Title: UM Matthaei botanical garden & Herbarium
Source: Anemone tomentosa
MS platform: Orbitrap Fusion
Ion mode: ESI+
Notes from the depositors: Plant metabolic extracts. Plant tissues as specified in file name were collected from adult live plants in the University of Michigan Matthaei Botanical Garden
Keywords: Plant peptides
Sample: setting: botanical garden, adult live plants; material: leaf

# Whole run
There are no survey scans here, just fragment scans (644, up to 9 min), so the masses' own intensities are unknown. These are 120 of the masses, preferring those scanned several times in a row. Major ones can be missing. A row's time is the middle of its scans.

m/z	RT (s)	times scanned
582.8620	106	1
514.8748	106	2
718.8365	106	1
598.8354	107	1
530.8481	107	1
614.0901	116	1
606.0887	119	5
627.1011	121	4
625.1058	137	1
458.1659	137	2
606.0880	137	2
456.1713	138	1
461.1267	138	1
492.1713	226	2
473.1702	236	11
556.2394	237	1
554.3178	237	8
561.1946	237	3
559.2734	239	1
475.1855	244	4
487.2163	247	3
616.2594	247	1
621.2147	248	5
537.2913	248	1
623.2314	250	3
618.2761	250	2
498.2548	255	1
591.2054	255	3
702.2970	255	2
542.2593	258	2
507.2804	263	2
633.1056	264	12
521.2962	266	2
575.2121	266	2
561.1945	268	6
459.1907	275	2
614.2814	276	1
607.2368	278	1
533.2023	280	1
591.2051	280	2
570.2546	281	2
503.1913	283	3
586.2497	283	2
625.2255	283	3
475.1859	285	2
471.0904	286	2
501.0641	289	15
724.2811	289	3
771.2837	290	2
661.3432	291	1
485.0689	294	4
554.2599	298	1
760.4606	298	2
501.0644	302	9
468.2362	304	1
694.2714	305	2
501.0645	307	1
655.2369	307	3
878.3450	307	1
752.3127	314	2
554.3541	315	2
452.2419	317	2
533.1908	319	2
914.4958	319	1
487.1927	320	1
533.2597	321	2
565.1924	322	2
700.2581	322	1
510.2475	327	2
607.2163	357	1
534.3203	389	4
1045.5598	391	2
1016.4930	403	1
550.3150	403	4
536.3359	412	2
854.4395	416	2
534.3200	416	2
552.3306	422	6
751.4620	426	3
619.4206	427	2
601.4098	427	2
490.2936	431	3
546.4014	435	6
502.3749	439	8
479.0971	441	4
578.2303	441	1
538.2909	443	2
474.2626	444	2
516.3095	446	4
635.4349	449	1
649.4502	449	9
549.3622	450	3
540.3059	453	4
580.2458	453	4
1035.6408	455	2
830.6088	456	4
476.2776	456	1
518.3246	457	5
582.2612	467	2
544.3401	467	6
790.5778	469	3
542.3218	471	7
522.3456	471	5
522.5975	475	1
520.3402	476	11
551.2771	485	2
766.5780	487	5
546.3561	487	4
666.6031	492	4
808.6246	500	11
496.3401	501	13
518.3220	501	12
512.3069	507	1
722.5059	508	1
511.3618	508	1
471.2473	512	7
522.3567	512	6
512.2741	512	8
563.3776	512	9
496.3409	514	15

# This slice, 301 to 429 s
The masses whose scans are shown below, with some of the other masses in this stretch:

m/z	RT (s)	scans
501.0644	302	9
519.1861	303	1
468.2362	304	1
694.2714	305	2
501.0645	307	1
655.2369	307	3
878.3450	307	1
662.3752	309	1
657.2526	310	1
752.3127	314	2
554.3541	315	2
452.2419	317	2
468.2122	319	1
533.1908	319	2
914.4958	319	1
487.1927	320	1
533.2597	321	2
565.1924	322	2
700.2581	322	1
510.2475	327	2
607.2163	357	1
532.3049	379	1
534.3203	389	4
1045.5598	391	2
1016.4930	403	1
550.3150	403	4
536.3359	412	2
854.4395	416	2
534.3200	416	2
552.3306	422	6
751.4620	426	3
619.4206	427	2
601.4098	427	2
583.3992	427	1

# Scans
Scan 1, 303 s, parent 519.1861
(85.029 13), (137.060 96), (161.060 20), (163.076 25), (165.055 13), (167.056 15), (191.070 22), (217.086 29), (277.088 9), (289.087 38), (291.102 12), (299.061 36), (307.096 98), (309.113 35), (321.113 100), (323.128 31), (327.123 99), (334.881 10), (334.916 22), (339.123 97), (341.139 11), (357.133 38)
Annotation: The ion is C26H31O11+. (p = 0.98).
Fragment ions: 341.139 C20H21O5+ | 327.123 C19H19O5+ | 321.113 C20H17O4+ | 309.113 C19H17O4+ | 299.061 C9H15O11+ | 291.102 C19H15O3+ | 277.088 C18H13O3+ | 217.086 C13H13O3+ | 191.070 C11H11O3+ | 167.056 C5H11O6+ | 165.055 C9H9O3+ | 163.076 C10H11O2+ | 161.060 C10H9O2+ | 137.060 C8H9O2+ | 85.029 C4H5O2+

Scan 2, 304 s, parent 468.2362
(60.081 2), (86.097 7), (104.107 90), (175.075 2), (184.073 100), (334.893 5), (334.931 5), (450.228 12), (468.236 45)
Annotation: Tentatively the lipid LPC 12:2;O2 (C20H38NO9P, [M+H]+). (p = 0.57).
Fragment ions: 468.236 C20H39NO9P+ (precursor) | 450.228 C20H37NO8P+ | 184.073 C5H15NO4P+ | 104.107 C5H14NO+ | 86.097 C5H12N+

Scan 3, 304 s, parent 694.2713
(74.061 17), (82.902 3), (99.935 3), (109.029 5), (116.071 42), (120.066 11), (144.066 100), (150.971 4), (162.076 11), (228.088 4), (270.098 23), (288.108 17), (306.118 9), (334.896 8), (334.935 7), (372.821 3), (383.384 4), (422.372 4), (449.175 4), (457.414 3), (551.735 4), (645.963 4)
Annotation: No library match. No confident formula. By mass alone: 144.066 C6H10NO3+, 120.066 C4H10NO3+, 116.071 C5H10NO2+, 74.061 C3H8NO+.

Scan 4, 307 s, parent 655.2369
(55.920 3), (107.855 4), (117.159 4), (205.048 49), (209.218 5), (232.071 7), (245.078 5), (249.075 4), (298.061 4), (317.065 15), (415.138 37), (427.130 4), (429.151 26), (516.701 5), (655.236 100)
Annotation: C32H40NaO13+; most likely C32H40O13 as [M+Na]+. No structure assigned. (p = 0.93).
Structure candidates for C32H40O13 [M+Na]+, most likely first: COc1cc(C(O)C(CO)Oc2c(OC)cc(C(O)C(CO)Oc3c(OC)cc(C=CCO)cc3OC)cc2OC)ccc1O (in silico): 8% | COc1cc(C(O)C(CO)Oc2c(OC)cc(C=CCO)cc2OC)ccc1OC(CO)C(O)c1cc(OC)c(O)c(OC)c1 (in silico): 3% | not listed: 89%
Fragment ions: 655.236 C32H40NaO13+ (precursor) | 415.138 C20H24NaO8+ | 317.065 C14H14NaO7+ | 249.075 C11H14NaO5+ | 232.071 C11H13NaO4+• | 205.048 C9H10NaO4+

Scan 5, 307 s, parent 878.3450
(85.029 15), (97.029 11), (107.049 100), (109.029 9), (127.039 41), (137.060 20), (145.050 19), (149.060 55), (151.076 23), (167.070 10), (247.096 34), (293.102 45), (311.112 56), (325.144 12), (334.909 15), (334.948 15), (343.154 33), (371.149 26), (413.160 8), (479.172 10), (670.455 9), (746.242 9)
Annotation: Tentative composition C40H57NNaO19+. This ion alone may not settle the call. (p = 0.54).
Fragment ions: 371.149 C19H24NaO6+ | 311.112 C13H20NaO7+ | 293.102 C13H18NaO6+ | 247.096 C12H16NaO4+ | 167.070 C9H11O3+ | 151.076 C9H11O2+ | 149.060 C9H9O2+ | 145.050 C6H9O4+ | 137.060 C8H9O2+ | 127.039 C6H7O3+ | 109.029 C6H5O2+ | 107.049 C7H7O+ | 97.029 C5H5O2+ | 85.029 C4H5O2+

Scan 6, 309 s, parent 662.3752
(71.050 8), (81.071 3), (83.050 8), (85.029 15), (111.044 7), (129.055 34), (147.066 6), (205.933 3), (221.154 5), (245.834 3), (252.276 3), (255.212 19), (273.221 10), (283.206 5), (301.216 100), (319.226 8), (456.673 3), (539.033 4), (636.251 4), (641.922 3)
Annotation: C32H56NO13+; most likely C32H52O13 as [M+NH4]+. No structure assigned. (p = 0.97). Class: Prenol lipids.
Fragment ions: 301.216 C20H29O2+ | 283.206 C20H27O+ | 273.221 C19H29O+ | 255.212 C19H27+ | 221.154 C14H21O2+ | 147.066 C6H11O4+ | 129.055 C6H9O3+ | 111.044 C6H7O2+ | 85.029 C4H5O2+ | 83.050 C5H7O+ | 71.050 C4H7O+

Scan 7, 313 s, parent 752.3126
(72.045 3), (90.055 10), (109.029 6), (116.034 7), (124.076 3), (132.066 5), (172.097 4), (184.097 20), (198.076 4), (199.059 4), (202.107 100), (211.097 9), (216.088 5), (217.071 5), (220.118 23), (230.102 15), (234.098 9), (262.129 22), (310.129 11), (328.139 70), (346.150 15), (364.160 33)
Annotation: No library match. No confident formula. By mass alone: 116.034 C4H6NO3+, 90.055 C3H8NO2+.

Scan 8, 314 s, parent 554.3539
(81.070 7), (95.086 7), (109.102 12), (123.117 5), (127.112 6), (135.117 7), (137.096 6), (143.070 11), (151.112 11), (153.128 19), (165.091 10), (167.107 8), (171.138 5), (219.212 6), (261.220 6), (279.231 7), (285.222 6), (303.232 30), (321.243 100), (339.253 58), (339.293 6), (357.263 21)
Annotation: C26H52NO11+; most likely C26H48O11 as [M+NH4]+. No structure assigned. Some main peaks are unassigned, so the spectrum may be mixed.

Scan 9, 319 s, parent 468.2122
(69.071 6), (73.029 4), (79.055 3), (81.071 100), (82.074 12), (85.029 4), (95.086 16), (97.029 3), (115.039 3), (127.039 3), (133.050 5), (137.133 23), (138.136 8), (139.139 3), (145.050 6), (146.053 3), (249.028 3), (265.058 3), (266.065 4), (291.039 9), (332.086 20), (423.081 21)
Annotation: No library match. No confident formula. By mass alone: 137.133 C10H17+, 95.086 C7H11+, 81.071 C6H9+, 69.071 C5H9+.

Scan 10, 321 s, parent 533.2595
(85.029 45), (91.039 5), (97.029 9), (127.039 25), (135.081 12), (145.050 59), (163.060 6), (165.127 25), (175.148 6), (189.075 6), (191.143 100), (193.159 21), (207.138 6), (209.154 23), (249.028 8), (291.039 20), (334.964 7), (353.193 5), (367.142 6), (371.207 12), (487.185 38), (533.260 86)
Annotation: Tentative composition C25H41O12+. (p = 0.67).
Fragment ions: 533.260 C25H41O12+ (precursor) | 371.207 C19H31O7+ | 209.154 C13H21O2+ | 193.159 C13H21O+ | 191.143 C13H19O+ | 165.127 C11H17O+ | 163.060 C6H11O5+ | 145.050 C6H9O4+ | 135.081 C9H11O+ | 127.039 C6H7O3+ | 97.029 C5H5O2+ | 91.039 C3H7O3+ | 85.029 C4H5O2+

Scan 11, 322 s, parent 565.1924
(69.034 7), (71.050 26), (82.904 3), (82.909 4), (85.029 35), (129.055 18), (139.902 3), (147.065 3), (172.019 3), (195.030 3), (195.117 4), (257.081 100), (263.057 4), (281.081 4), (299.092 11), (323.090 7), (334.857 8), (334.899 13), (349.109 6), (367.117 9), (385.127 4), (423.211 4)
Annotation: [M+H]+ of C27H32O13; a weak lead is CC1OC(OCC2OC(Oc3cc(O)c4c(c3)OC(c3ccccc3)CC4=O)C(O)C(O)C2O)C(O)C(O)C1O or something close to it. (p = 0.52).
Structure candidates for C27H32O13 [M+H]+, most likely first: CC1OC(OCC2OC(Oc3cc(O)c4c(c3)OC(c3ccccc3)CC4=O)C(O)C(O)C2O)C(O)C(O)C1O: 33% | Pinocembrin 7-rhamnosylglucoside, CC1OC(OC2C(Oc3cc(O)c4c(c3)OC(c3ccccc3)CC4=O)OC(CO)C(O)C2O)C(O)C(O)C1O: 11% | not listed: 56%
Fragment ions: 299.092 C17H15O5+ | 257.081 C15H13O4+ | 129.055 C6H9O3+ | 85.029 C4H5O2+ | 71.050 C4H7O+ | 69.034 C4H5O+

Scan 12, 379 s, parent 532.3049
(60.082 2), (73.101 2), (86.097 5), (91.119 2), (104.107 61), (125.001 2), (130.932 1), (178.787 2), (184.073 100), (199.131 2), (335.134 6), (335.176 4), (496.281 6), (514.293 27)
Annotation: Likely the lipid PC 18:3 (C26H46NO8P, [M+H]+). (p = 0.74).
Fragment ions: 514.293 C26H45NO7P+ | 184.073 C5H15NO4P+ | 104.107 C5H14NO+ | 86.097 C5H12N+

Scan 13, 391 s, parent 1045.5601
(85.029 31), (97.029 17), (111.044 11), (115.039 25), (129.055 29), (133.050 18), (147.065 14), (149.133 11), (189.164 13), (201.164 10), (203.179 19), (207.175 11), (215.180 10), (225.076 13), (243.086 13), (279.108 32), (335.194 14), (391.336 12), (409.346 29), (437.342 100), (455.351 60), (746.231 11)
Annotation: C52H85O21+; most likely C52H84O21 as [M+H]+. No structure assigned. (p = 0.97). Class: Prenol lipids.
Fragment ions: 746.231 C32H42O20+• | 437.342 C30H45O2+ | 279.108 C11H19O8+ | 225.076 C11H13O5+ | 215.180 C16H23+ | 207.175 C14H23O+ | 201.164 C15H21+ | 189.164 C14H21+ | 149.133 C11H17+ | 147.065 C6H11O4+ | 133.050 C5H9O4+ | 129.055 C6H9O3+ | 115.039 C5H7O3+ | 111.044 C6H7O2+ | 97.029 C5H5O2+ | 85.029 C4H5O2+

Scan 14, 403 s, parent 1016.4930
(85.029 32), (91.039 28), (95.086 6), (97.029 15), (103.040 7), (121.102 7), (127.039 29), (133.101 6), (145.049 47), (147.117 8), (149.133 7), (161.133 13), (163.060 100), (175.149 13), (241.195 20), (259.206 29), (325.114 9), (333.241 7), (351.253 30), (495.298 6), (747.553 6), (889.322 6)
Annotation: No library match. No confident formula. By mass alone: 161.133 C12H17+, 149.133 C11H17+, 147.117 C11H15+, 133.101 C10H13+, 121.102 C9H13+, 103.040 C4H7O3+, 97.029 C5H5O2+, 95.086 C7H11+, 91.039 C3H7O3+, 85.029 C4H5O2+.

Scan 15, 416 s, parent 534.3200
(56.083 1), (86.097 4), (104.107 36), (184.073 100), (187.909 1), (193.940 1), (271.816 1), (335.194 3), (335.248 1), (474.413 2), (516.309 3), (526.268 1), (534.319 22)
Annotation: Likely the lipid PC 18:2 (C26H48NO8P, [M+H]+). (p = 0.88).
Fragment ions: 534.319 C26H49NO8P+ (precursor) | 184.073 C5H15NO4P+ | 104.107 C5H14NO+ | 86.097 C5H12N+

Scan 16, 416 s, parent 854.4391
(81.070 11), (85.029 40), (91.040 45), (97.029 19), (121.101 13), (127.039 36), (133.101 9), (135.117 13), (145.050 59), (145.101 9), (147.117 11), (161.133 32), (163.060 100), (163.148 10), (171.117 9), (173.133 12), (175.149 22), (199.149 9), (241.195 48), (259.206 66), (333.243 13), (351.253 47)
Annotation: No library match. No confident formula. By mass alone: 173.133 C13H17+, 171.117 C13H15+, 163.148 C12H19+, 161.133 C12H17+, 147.117 C11H15+, 145.101 C11H13+, 135.117 C10H15+, 133.101 C10H13+, 121.101 C9H13+, 97.029 C5H5O2+, 91.040 C3H7O3+, 85.029 C4H5O2+, 81.070 C6H9+.

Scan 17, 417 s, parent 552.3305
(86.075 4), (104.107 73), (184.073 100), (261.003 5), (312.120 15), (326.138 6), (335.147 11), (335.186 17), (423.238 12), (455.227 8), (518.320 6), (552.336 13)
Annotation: Tentatively the lipid LPC 18:2;O2 (C26H50NO9P, [M+H]+). (p = 0.58).
Fragment ions: 552.336 C26H51NO9P+ (precursor) | 335.147 C11H28O9P+ | 326.138 C12H25NO7P+ | 184.073 C5H15NO4P+ | 104.107 C5H14NO+

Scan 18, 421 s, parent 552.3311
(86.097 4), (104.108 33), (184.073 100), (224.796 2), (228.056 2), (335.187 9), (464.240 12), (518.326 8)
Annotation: Tentatively the lipid LPC 18:2;O2 (C26H50NO9P, [M+H]+). (p = 0.88).
Fragment ions: 184.073 C5H15NO4P+ | 104.108 C5H14NO+ | 86.097 C5H12N+

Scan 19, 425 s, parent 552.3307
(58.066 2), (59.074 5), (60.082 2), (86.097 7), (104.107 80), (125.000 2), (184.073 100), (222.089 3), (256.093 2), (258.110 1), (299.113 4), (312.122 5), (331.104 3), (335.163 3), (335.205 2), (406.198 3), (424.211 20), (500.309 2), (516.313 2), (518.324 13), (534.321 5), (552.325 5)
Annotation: Tentatively the lipid LPC 18:2;O2 (C26H50NO9P, [M+H]+). (p = 0.91).
Fragment ions: 534.321 C26H49NO8P+ | 424.211 C18H35NO8P+ | 312.122 C11H23NO7P+ | 184.073 C5H15NO4P+ | 104.107 C5H14NO+ | 86.097 C5H12N+

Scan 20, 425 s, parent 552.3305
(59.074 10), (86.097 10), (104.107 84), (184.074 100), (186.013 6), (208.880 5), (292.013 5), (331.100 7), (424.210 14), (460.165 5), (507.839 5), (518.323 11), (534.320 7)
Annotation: Tentatively the lipid LPC 18:2;O2 (C26H50NO9P, [M+H]+). (p = 0.88).
Fragment ions: 534.320 C26H49NO8P+ | 424.210 C18H35NO8P+ | 184.074 C5H15NO4P+ | 104.107 C5H14NO+ | 86.097 C5H12N+

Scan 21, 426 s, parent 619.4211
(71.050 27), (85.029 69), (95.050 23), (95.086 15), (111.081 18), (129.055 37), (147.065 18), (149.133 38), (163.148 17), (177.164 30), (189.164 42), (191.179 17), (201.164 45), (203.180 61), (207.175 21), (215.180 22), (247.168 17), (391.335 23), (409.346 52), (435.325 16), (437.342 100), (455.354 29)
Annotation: [M+H]+ of C36H58O8; a weak lead is CC1OC(OC2CCC3(C)C(CCC4(C)C3CC=C3C5CC(C)(C)CCC5(C(=O)O)CCC34C)C2(C)CO)C(O)C(O)C1O or something close to it. (p = 0.51). Class: Prenol lipids.
Structure candidates for C36H58O8 [M+H]+, most likely first: CC1OC(OC2CCC3(C)C(CCC4(C)C3CC=C3C5CC(C)(C)CCC5(C(=O)O)CCC34C)C2(C)CO)C(O)C(O)C1O: 8% | CC1OC(OC(=O)C23CCC(C)(C)CC2C2=CCC4C5(C)CCC(O)C(C)(CO)C5CCC4(C)C2(C)CC3)C(O)C(O)C1O (in silico): 6% | CC(O)C(O)C(O)C(O)C1OCC2(C)C(CCC3(C)C2CCC2(C)C3CC=C3C4CC(C)(C)CCC4(C(=O)O)CCC32C)O1: 5% | not listed: 81%
Fragment ions: 455.354 C30H47O3+ | 437.342 C30H45O2+ | 215.180 C16H23+ | 207.175 C14H23O+ | 203.180 C15H23+ | 201.164 C15H21+ | 189.164 C14H21+ | 163.148 C12H19+ | 149.133 C11H17+ | 129.055 C6H9O3+ | 111.081 C7H11O+ | 95.086 C7H11+ | 95.050 C6H7O+ | 85.029 C4H5O2+ | 71.050 C4H7O+

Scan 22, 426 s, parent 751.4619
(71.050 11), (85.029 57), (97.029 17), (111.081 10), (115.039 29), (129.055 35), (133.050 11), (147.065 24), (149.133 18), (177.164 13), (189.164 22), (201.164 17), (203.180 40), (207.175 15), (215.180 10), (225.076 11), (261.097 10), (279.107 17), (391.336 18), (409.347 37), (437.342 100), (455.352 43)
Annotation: Putatively alpha-Hederin (C41H66O12, [M+H]+): CC1OC(OC2C(OC3CCC4(C)C(CCC5(C)C4CC=C4C6CC(C)(C)CCC6(C(=O)O)CCC45C)C3(C)CO)OCC(O)C2O)C(O)C(O)C1O Isomers are not excluded. Compound class: Lipids and lipid-like molecules > Prenol lipids.
Fragment ions: 455.352 C30H47O3+ | 437.342 C30H45O2+ | 409.347 C29H45O+ | 279.107 C11H19O8+ | 225.076 C11H13O5+ | 215.180 C16H23+ | 207.175 C14H23O+ | 203.180 C15H23+ | 189.164 C14H21+ | 177.164 C13H21+ | 149.133 C11H17+ | 147.065 C6H11O4+ | 129.055 C6H9O3+ | 115.039 C5H7O3+ | 111.081 C7H11O+ | 97.029 C5H5O2+ | 85.029 C4H5O2+ | 71.050 C4H7O+

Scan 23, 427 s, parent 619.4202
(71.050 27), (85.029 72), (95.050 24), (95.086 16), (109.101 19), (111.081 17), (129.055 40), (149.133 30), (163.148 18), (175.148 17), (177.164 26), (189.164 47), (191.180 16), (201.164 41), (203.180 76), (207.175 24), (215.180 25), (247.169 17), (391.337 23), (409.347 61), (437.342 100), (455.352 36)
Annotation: [M+H]+ of C36H58O8; a weak lead is CC1OC(OC2CCC3(C)C(CCC4(C)C3CC=C3C5CC(C)(C)CCC5(C(=O)O)CCC34C)C2(C)CO)C(O)C(O)C1O or something close to it. (p = 0.51).
Structure candidates for C36H58O8 [M+H]+, most likely first: CC1OC(OC2CCC3(C)C(CCC4(C)C3CC=C3C5CC(C)(C)CCC5(C(=O)O)CCC34C)C2(C)CO)C(O)C(O)C1O: 8% | CC1OC(OC(=O)C23CCC(C)(C)CC2C2=CCC4C5(C)CCC(O)C(C)(CO)C5CCC4(C)C2(C)CC3)C(O)C(O)C1O (in silico): 6% | CC(O)C(O)C(O)C(O)C1OCC2(C)C(CCC3(C)C2CCC2(C)C3CC=C3C4CC(C)(C)CCC4(C(=O)O)CCC32C)O1: 5% | not listed: 81%
Fragment ions: 437.342 C30H45O2+ | 409.347 C29H45O+ | 391.337 C29H43+ | 247.169 C16H23O2+ | 215.180 C16H23+ | 207.175 C14H23O+ | 203.180 C15H23+ | 201.164 C15H21+ | 191.180 C14H23+ | 189.164 C14H21+ | 177.164 C13H21+ | 175.148 C13H19+ | 163.148 C12H19+ | 149.133 C11H17+ | 129.055 C6H9O3+ | 111.081 C7H11O+ | 109.101 C8H13+ | 95.086 C7H11+ | 95.050 C6H7O+ | 85.029 C4H5O2+ | 71.050 C4H7O+

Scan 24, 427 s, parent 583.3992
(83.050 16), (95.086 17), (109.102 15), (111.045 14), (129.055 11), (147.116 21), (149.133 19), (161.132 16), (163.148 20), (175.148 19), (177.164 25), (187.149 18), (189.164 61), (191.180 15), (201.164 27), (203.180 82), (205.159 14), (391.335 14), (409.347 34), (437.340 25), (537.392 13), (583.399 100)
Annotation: Appears at about the same time as scan 21, and together they fit one molecule, C36H58O8, as [M+H]+ there and [M+H-2H2O]+ here. That would make the ion C36H55O6+.
Fragment ions: 583.399 C36H55O6+ (precursor) | 409.347 C29H45O+ | 205.159 C14H21O+ | 203.180 C15H23+ | 201.164 C15H21+ | 191.180 C14H23+ | 189.164 C14H21+ | 187.149 C14H19+ | 177.164 C13H21+ | 175.148 C13H19+ | 163.148 C12H19+ | 161.132 C12H17+ | 149.133 C11H17+ | 129.055 C6H9O3+ | 111.045 C6H7O2+ | 109.102 C8H13+ | 95.086 C7H11+ | 83.050 C5H7O+

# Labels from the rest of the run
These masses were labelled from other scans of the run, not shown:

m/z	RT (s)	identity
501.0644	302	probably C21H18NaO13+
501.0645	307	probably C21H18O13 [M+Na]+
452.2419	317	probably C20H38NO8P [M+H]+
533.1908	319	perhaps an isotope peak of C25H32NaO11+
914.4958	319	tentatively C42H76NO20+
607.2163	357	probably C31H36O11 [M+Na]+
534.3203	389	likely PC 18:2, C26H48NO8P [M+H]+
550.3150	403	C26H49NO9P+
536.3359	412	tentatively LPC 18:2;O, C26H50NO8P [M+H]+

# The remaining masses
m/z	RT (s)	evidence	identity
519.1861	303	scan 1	C26H31O11+
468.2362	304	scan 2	tentatively LPC 12:2;O2, C20H38NO9P [M+H]+
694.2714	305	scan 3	not assigned
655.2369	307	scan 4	probably C32H40O13 [M+Na]+
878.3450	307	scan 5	tentatively C40H57NNaO19+
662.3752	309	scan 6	probably C32H52O13 [M+NH4]+
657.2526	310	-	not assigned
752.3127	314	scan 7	not assigned
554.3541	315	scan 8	probably C26H48O11 [M+NH4]+ (the spectrum may be mixed)
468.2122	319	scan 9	not assigned
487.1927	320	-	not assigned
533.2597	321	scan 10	tentatively C25H41O12+
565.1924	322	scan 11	tentatively CC1OC(OCC2OC(Oc3cc(O)c4c(c3)OC(c3ccccc3)CC4=O)C(O)C(O)C2O)C(O)C(O)C1O or an isomer, C27H32O13 [M+H]+
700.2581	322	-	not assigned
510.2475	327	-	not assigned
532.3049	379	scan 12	likely PC 18:3, C26H46NO8P [M+H]+
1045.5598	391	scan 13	probably C52H84O21 [M+H]+
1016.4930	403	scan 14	not assigned
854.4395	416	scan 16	not assigned
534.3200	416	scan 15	likely PC 18:2, C26H48NO8P [M+H]+
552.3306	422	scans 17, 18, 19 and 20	tentatively LPC 18:2;O2, C26H50NO9P [M+H]+
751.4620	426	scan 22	putatively alpha-Hederin or an isomer, C41H66O12 [M+H]+
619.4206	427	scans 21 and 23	tentatively CC1OC(OC2CCC3(C)C(CCC4(C)C3CC=C3C5CC(C)(C)CCC5(C(=O)O)CCC34C)C2(C)CO)C(O)C(O)C1O or an isomer, C36H58O8 [M+H]+
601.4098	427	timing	probably [M+H-H2O]+ of the molecule that gives 619.4206 (C36H58O8)
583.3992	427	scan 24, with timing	probably [M+H-2H2O]+ of the molecule that gives 619.4206 (C36H58O8)

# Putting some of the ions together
- At 427 s, 3 masses probably come from one molecule, tentatively CC1OC(OC2CCC3(C)C(CCC4(C)C3CC=C3C5CC(C)(C)CCC5(C(=O)O)CCC34C)C2(C)CO)C(O)C(O)C1O or an isomer (C36H58O8): 619.4206 [M+H]+, 601.4098 [M+H-H2O]+ and 583.3992 [M+H-2H2O]+.